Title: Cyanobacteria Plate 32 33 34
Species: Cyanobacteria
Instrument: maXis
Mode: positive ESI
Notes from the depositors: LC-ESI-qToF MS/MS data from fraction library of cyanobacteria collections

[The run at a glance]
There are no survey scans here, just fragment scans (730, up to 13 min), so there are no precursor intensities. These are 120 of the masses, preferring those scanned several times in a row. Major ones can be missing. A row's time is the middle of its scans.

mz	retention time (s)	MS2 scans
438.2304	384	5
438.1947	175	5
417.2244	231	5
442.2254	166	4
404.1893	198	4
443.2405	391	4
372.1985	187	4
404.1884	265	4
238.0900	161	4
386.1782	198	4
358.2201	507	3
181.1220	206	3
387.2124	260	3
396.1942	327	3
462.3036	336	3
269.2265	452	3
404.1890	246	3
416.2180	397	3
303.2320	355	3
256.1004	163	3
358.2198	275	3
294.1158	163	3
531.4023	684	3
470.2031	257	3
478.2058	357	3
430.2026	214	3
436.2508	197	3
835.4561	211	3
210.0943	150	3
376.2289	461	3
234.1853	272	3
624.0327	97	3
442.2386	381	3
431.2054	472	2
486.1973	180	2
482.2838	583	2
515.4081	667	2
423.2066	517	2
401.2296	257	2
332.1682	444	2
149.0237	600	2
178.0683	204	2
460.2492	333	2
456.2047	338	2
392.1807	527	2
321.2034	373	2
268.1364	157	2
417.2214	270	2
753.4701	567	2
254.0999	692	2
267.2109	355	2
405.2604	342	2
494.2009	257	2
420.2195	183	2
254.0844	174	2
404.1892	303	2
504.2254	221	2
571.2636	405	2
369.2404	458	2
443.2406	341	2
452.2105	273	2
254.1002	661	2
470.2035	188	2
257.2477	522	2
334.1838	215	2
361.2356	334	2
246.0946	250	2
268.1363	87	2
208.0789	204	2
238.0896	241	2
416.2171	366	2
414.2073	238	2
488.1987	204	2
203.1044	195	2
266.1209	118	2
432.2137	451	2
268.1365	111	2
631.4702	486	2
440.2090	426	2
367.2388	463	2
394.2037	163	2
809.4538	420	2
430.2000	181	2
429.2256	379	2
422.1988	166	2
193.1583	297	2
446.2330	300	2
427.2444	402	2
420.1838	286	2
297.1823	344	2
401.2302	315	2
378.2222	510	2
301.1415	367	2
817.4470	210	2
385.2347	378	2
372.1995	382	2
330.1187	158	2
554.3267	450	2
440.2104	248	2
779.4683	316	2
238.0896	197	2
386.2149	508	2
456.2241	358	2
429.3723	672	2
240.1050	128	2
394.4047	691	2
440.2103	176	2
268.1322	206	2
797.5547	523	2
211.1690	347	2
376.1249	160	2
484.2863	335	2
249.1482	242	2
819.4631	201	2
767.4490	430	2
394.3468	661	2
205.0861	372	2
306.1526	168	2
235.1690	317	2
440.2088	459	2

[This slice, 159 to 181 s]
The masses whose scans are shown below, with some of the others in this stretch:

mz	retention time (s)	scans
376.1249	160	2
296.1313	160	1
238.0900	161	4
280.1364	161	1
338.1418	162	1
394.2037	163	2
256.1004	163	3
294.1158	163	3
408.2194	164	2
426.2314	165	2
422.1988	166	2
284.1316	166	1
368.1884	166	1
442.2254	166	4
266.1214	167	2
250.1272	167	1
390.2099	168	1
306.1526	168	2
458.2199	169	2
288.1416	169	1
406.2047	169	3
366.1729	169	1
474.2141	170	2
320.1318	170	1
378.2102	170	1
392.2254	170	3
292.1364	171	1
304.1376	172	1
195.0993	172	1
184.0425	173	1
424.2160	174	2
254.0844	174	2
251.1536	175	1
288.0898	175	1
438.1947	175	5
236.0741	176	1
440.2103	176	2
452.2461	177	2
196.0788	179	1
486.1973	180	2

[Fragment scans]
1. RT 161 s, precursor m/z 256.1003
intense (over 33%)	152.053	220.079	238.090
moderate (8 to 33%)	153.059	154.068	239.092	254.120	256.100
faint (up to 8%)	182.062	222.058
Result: Ion formula C12H18NO3S+; adduct and structure open. Confidence 0.99.
Annotated peaks:
  154.068 C8H12NS+ (loss of C4H6O3)
  182.062 C9H12NOS+ (loss of C3H6O2)
  220.079 C12H14NOS+ (loss of 2 H2O)
  222.058 C11H12NO2S+
  238.090 C12H16NO2S+ (loss of H2O)
  256.100 C12H18NO3S+ precursor

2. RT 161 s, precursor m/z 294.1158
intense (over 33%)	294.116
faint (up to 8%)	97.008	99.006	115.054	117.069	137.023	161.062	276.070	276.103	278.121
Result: By mass alone: 117.069 C9H9+, 115.054 C9H7+. No confident formula. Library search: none.

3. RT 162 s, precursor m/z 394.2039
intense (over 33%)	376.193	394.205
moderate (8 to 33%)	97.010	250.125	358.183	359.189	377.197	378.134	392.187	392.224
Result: Precursor loses H2O to 376.193, 2 H2O to 358.183. No confident formula. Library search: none.

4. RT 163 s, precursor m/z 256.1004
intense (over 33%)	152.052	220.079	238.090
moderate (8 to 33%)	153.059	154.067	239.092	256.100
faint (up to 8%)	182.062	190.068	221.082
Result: Ion formula C12H18NO3S+; adduct and structure open. Confidence 0.99.
Annotated peaks:
  154.067 C8H12NS+ (loss of C4H6O3)
  182.062 C9H12NOS+ (loss of C3H6O2)
  190.068 C11H12NS+
  220.079 C12H14NOS+ (loss of 2 H2O)
  238.090 C12H16NO2S+ (loss of H2O)
  256.100 C12H18NO3S+ precursor

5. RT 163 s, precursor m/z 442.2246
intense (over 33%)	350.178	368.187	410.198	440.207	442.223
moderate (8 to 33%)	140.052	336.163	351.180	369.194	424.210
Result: Precursor loses CH4O to 410.198. No confident formula. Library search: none.

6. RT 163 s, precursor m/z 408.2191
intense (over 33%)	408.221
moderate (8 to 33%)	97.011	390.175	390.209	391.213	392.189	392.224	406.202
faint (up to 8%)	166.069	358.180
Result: Precursor loses H2O to 390.209. No confident formula. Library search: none.

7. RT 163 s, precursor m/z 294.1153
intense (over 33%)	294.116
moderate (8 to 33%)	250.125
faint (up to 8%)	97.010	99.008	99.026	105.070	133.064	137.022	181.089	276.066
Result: Precursor loses CO2 to 250.125. By mass alone: 105.070 C8H9+, 99.008 C4H3O3+. Ranked ion formulas (unconfirmed): C15H20NO3S+ 0.33. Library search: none.

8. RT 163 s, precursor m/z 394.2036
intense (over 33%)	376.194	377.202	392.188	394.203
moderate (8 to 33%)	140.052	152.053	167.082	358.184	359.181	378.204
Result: Precursor loses H2O to 376.194, 2 H2O to 358.184. Ranked ion formulas (unconfirmed): C21H32NO4S+ 0.16. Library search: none.

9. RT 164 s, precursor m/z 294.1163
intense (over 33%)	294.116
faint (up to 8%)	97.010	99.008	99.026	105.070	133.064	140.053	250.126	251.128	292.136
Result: Precursor loses CO2 to 250.126. Ranked ion formulas (unconfirmed): C15H20NO3S+ 0.88. If right, neutral C15H19NO3S, [M+H]+. Under C15H20NO3S+: assigned ions: 250.126 C14H20NOS+, 140.053 C7H10NS+, 133.064 C9H9O+, 105.070 C8H9+, 99.026 C5H7S+, 99.008 C4H3O3+, 97.010 C5H5S+. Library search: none.

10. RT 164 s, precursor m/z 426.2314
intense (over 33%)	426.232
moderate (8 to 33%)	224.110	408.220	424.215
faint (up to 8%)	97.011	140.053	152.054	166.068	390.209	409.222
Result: Precursor loses H2O to 408.220, 2 H2O to 390.209. Ranked ion formulas (unconfirmed): C22H36NO5S+ 0.74. Under C22H36NO5S+: assigned product ions: 408.220 C22H34NO4S+, 390.209 C22H32NO3S+, 224.110 C12H18NOS+, 140.053 C7H10NS+, 97.011 C5H5S+. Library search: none.

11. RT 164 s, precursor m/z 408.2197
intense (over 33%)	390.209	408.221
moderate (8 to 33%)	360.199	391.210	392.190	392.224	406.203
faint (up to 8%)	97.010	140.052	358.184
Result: Precursor loses H2O to 390.209. No confident formula. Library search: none.

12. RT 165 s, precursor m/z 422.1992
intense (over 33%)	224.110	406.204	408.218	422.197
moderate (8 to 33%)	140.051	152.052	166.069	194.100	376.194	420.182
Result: Precursor loses CH2O2 to 376.194. No confident formula. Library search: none.

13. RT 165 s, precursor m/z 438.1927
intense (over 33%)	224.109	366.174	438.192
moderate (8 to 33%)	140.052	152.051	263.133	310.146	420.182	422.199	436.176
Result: Precursor loses H2O to 420.182. Ranked ion formulas (unconfirmed): C20H33NNaO6S+ 0.14. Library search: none.

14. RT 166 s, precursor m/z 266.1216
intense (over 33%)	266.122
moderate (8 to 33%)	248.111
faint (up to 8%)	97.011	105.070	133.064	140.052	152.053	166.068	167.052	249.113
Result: C14H20NO2S+; most likely C14H19NO2S as [M+H]+. No structure assigned. Confidence 0.77.
Annotated peaks:
  97.011 C5H5S+ (loss of C9H15NO2)
  105.070 C8H9+ (loss of C6H11NO2S)
  133.064 C9H9O+ (loss of C5H11NOS)
  140.052 C7H10NS+ (loss of C7H10O2)
  167.052 C9H11OS+ (loss of C5H9NO)
  248.111 C14H18NOS+ (loss of H2O)
  266.122 C14H20NO2S+ precursor

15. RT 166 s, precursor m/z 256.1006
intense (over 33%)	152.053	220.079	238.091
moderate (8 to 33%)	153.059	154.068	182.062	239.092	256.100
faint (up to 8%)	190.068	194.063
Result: Ion formula C12H18NO3S+; adduct and structure open. Confidence 0.99.
Annotated peaks:
  154.068 C8H12NS+ (loss of C4H6O3)
  182.062 C9H12NOS+ (loss of C3H6O2)
  190.068 C11H12NS+
  194.063 C10H12NOS+ (loss of C2H6O2)
  220.079 C12H14NOS+ (loss of 2 H2O)
  238.091 C12H16NO2S+ (loss of H2O)
  256.100 C12H18NO3S+ precursor

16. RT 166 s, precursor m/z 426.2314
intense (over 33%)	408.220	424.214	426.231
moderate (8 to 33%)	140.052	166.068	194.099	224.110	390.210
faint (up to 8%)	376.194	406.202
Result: Precursor loses H2O to 408.220, 2 H2O to 390.210. Ranked ion formulas (unconfirmed): C22H36NO5S+ 0.68. Under C22H36NO5S+: fragments: 408.220 C22H34NO4S+, 390.210 C22H32NO3S+, 376.194 C21H30NO3S+, 224.110 C12H18NOS+, 194.099 C11H16NS+, 140.052 C7H10NS+. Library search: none.

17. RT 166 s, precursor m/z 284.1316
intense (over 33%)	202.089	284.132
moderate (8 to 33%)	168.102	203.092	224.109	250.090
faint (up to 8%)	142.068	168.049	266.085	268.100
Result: C14H22NO3S+; most likely C14H21NO3S as [M+H]+. No structure assigned. Confidence 0.82.
Annotated peaks:
  142.068 C7H12NS+ (loss of C7H10O3)
  168.102 C9H14NO2+ (loss of C5H8OS)
  202.089 C9H16NO2S+ (loss of C5H6O)
  224.109 C12H18NOS+ (loss of C2H4O2)
  250.090 C13H16NO2S+
  268.100 C13H18NO3S+ (loss of CH4)
  284.132 C14H22NO3S+ precursor

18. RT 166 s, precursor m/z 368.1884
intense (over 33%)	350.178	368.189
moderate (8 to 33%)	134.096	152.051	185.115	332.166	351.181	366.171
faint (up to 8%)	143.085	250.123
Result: Precursor loses H2O to 350.178, 2 H2O to 332.166. No confident formula. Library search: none.

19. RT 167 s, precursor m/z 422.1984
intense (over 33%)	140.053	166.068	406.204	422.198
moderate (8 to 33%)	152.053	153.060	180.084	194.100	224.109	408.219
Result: Ranked ion formulas (unconfirmed): C22H32NO5S+ 0.38. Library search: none.

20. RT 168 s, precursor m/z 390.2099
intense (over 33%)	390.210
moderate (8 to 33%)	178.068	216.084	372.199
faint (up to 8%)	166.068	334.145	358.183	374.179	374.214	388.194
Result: Precursor loses H2O to 372.199, CH4O to 358.183, C4H8 to 334.145. Ranked ion formulas (unconfirmed): C22H32NO3S+ 0.85. Under C22H32NO3S+: peaks explained: 374.179 C21H28NO3S+, 372.199 C22H30NO2S+, 358.183 C21H28NO2S+, 334.145 C18H24NO3S+, 216.084 C13H14NS+, 178.068 C10H12NS+. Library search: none.

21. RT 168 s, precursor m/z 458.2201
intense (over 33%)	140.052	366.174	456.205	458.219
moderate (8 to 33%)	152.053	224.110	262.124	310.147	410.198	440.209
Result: Precursor loses H2O to 440.209. No confident formula. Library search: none.

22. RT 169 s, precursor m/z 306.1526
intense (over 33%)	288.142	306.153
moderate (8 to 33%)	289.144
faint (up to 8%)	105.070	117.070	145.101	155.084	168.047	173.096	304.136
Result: C17H24NO2S+; most likely C17H23NO2S as [M+H]+. No structure assigned. Confidence 0.85.
Annotated peaks:
  117.070 C9H9+ (loss of C8H15NO2S)
  173.096 C12H13O+ (loss of C5H11NOS)
  288.142 C17H22NOS+ (loss of H2O)
  306.153 C17H24NO2S+ precursor

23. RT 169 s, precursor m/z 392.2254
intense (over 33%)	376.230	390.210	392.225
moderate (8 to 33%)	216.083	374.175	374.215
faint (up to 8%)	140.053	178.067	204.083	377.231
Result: Best ion formula, uncertain: C22H34NO3S+. A better scan would help confirm this.

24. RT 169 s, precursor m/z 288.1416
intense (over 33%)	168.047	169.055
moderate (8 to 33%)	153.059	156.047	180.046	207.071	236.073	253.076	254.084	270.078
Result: Ion formula C17H22NOS+; adduct and structure open. This ion alone may not settle the call. Confidence 0.92.
Annotated peaks:
  156.047 C7H10NOS+ (loss of C10H12)
  169.055 C8H11NOS+•
  207.071 C11H13NOS+•

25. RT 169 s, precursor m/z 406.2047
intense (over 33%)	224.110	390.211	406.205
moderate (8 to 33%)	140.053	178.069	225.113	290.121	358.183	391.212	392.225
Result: Ranked ion formulas (unconfirmed): C22H32NO4S+ 0.70. If right, neutral C22H31NO4S, [M+H]+. Under C22H32NO4S+: fragment formulas: 358.183 C21H28NO2S+, 290.121 C16H20NO2S+, 224.110 C12H18NOS+, 178.069 C10H12NS+, 140.053 C7H10NS+. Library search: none.

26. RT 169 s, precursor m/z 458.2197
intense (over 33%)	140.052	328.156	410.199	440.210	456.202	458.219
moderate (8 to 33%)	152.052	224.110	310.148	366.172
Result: Precursor loses H2O to 440.210. Ranked ion formulas (unconfirmed): C22H36NO7S+ 0.51. Under C22H36NO7S+: peaks explained: 440.210 C22H34NO6S+, 410.199 C21H32NO5S+, 366.172 C19H28NO4S+, 310.148 C16H24NO3S+, 224.110 C12H18NOS+, 140.052 C7H10NS+. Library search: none.

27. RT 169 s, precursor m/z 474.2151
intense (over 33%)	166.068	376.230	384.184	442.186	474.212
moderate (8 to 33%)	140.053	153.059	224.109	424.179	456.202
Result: Precursor loses H2O to 456.202, CH4O to 442.186. Ranked ion formulas (unconfirmed): C22H36NO8S+ 0.33. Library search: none.

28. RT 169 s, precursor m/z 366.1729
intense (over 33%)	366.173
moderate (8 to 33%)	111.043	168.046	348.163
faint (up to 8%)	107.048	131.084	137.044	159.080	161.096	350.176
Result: Precursor loses H2O to 348.163. No confident formula. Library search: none.

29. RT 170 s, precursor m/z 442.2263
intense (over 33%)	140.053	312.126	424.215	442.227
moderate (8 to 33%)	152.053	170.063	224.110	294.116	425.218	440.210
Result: Precursor loses H2O to 424.215. Ranked ion formulas (unconfirmed): C22H36NO6S+ 0.70. Under C22H36NO6S+: fragment formulas: 424.215 C22H34NO5S+, 312.126 C15H22NO4S+, 294.116 C15H20NO3S+, 224.110 C12H18NOS+, 170.063 C8H12NOS+, 140.053 C7H10NS+. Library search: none.

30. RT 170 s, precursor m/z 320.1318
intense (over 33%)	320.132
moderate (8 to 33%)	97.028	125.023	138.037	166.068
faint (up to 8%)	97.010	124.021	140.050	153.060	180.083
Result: Best ion formula, uncertain: C17H22NO3S+. Confidence 0.54.
Candidates for C17H21NO3S [M+H]+, with the chance of each:
  CCCCOc1c(C(C)Sc2ccccc2NC)c(=O)c1=O: 0.18
  Cc1nc(CCCCOc2ccccc2)sc1CCC(=O)O: 0.03
  none of these: 0.79
Annotated peaks:
  97.010 C5H5S+
  97.028 C5H5O2+
  124.021 C6H6NS+ (loss of C11H16O3)
  125.023 C6H5O3+ (loss of C11H17NS)
  138.037 C7H8NS+ (loss of C10H14O3)
  140.050 C10H6N+ (loss of C7H16O3S)
  180.083 C10H14NS+ (loss of C7H8O3)
  320.132 C17H22NO3S+ precursor

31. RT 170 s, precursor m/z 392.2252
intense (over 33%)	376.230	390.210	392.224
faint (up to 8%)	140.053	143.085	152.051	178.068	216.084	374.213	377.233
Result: Best ion formula, uncertain: C22H34NO3S+.

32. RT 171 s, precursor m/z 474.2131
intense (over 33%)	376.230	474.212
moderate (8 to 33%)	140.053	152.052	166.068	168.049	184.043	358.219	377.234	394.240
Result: Ranked ion formulas (unconfirmed): C22H36NO8S+ 0.24. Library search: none.

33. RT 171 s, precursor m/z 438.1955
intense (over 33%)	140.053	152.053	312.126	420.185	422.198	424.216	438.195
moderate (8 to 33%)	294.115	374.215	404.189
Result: Precursor loses H2O to 420.185. No confident formula. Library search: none.

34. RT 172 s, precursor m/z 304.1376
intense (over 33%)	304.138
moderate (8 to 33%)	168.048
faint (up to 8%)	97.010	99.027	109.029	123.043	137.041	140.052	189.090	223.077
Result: Ranked ion formulas (unconfirmed): C17H22NO2S+ 0.24. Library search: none.

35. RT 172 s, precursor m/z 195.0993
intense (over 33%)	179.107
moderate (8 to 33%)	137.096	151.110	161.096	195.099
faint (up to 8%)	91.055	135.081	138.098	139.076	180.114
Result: Ion formula C9H16NaO3+; adduct and structure open. A better scan would help confirm this. Much of the strong signal is not assigned to this ion.

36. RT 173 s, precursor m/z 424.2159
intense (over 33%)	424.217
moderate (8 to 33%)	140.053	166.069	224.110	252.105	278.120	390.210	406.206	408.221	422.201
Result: Precursor loses H2O to 406.206. Ranked ion formulas (unconfirmed): C22H34NO5S+ 0.84. If right, neutral C22H33NO5S, [M+H]+. Under C22H34NO5S+: fragments: 406.206 C22H32NO4S+, 278.120 C15H20NO2S+, 252.105 C13H18NO2S+, 224.110 C12H18NOS+, 140.053 C7H10NS+. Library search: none.

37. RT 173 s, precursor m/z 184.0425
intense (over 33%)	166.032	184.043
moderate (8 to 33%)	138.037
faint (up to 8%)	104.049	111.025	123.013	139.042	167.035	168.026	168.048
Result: Ion formula C8H10NO2S+; adduct and structure open. Confidence 1.00.
Annotated peaks:
  104.049 C7H6N+ (loss of CH4O2S)
  111.025 C6H7S+ (loss of C2H3NO2)
  138.037 C7H8NS+ (loss of CH2O2)
  166.032 C8H8NOS+ (loss of H2O)
  184.043 C8H10NO2S+ precursor

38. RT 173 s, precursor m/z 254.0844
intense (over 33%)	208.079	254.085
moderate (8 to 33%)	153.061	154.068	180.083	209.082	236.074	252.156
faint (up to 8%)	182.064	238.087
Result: C12H16NO3S+; most likely C12H15NO3S as [M+H]+. No structure assigned. Confidence 0.85.
Annotated peaks:
  154.068 C8H12NS+ (loss of C4H4O3)
  182.064 C9H12NOS+ (loss of C3H4O2)
  208.079 C11H14NOS+ (loss of CH2O2)
  236.074 C12H14NO2S+ (loss of H2O)
  254.085 C12H16NO3S+ precursor

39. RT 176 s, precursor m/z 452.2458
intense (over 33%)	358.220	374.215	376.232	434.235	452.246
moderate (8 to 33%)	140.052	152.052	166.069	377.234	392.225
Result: Precursor loses H2O to 434.235, C2H4O2 to 392.225. No confident formula. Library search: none.

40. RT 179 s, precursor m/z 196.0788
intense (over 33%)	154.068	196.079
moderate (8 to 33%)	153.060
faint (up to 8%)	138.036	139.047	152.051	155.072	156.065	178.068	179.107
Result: C10H14NOS+; most likely C10H13NOS as [M+H]+. No structure assigned. Confidence 0.77.
Annotated peaks:
  154.068 C8H12NS+ (loss of C2H2O)
  178.068 C10H12NS+ (loss of H2O)
  196.079 C10H14NOS+ precursor

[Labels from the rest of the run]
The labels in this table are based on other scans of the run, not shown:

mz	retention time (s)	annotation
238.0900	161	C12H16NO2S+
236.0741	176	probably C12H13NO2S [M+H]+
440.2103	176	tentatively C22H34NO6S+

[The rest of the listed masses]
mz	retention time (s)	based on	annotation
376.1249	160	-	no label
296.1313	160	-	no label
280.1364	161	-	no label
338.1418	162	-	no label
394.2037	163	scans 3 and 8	no label
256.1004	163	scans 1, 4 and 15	C12H18NO3S+
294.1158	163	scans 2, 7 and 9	no label
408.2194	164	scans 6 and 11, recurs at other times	no label (perhaps background, or a peak's tail)
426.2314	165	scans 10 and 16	no label
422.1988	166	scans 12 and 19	no label
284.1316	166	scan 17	probably C14H21NO3S [M+H]+
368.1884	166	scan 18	no label
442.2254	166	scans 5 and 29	no label
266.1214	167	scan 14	probably C14H19NO2S [M+H]+
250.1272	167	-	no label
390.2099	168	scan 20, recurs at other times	no label (perhaps background, or a peak's tail)
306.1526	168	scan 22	probably C17H23NO2S [M+H]+
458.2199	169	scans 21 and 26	no label
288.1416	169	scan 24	probably C17H22NOS+
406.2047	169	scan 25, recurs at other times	no label (perhaps background, or a peak's tail)
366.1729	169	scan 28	no label
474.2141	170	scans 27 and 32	no label
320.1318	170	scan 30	tentatively C17H22NO3S+
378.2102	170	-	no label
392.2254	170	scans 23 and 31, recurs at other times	tentatively C22H34NO3S+ (perhaps background, or a peak's tail)
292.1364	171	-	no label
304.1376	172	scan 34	no label
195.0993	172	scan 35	probably C9H16NaO3+ (the spectrum may be mixed)
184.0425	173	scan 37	C8H10NO2S+
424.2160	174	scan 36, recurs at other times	no label (perhaps background, or a peak's tail)
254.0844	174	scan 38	probably C12H15NO3S [M+H]+
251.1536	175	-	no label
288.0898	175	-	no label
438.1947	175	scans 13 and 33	no label
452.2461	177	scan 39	no label
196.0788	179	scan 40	probably C10H13NOS [M+H]+
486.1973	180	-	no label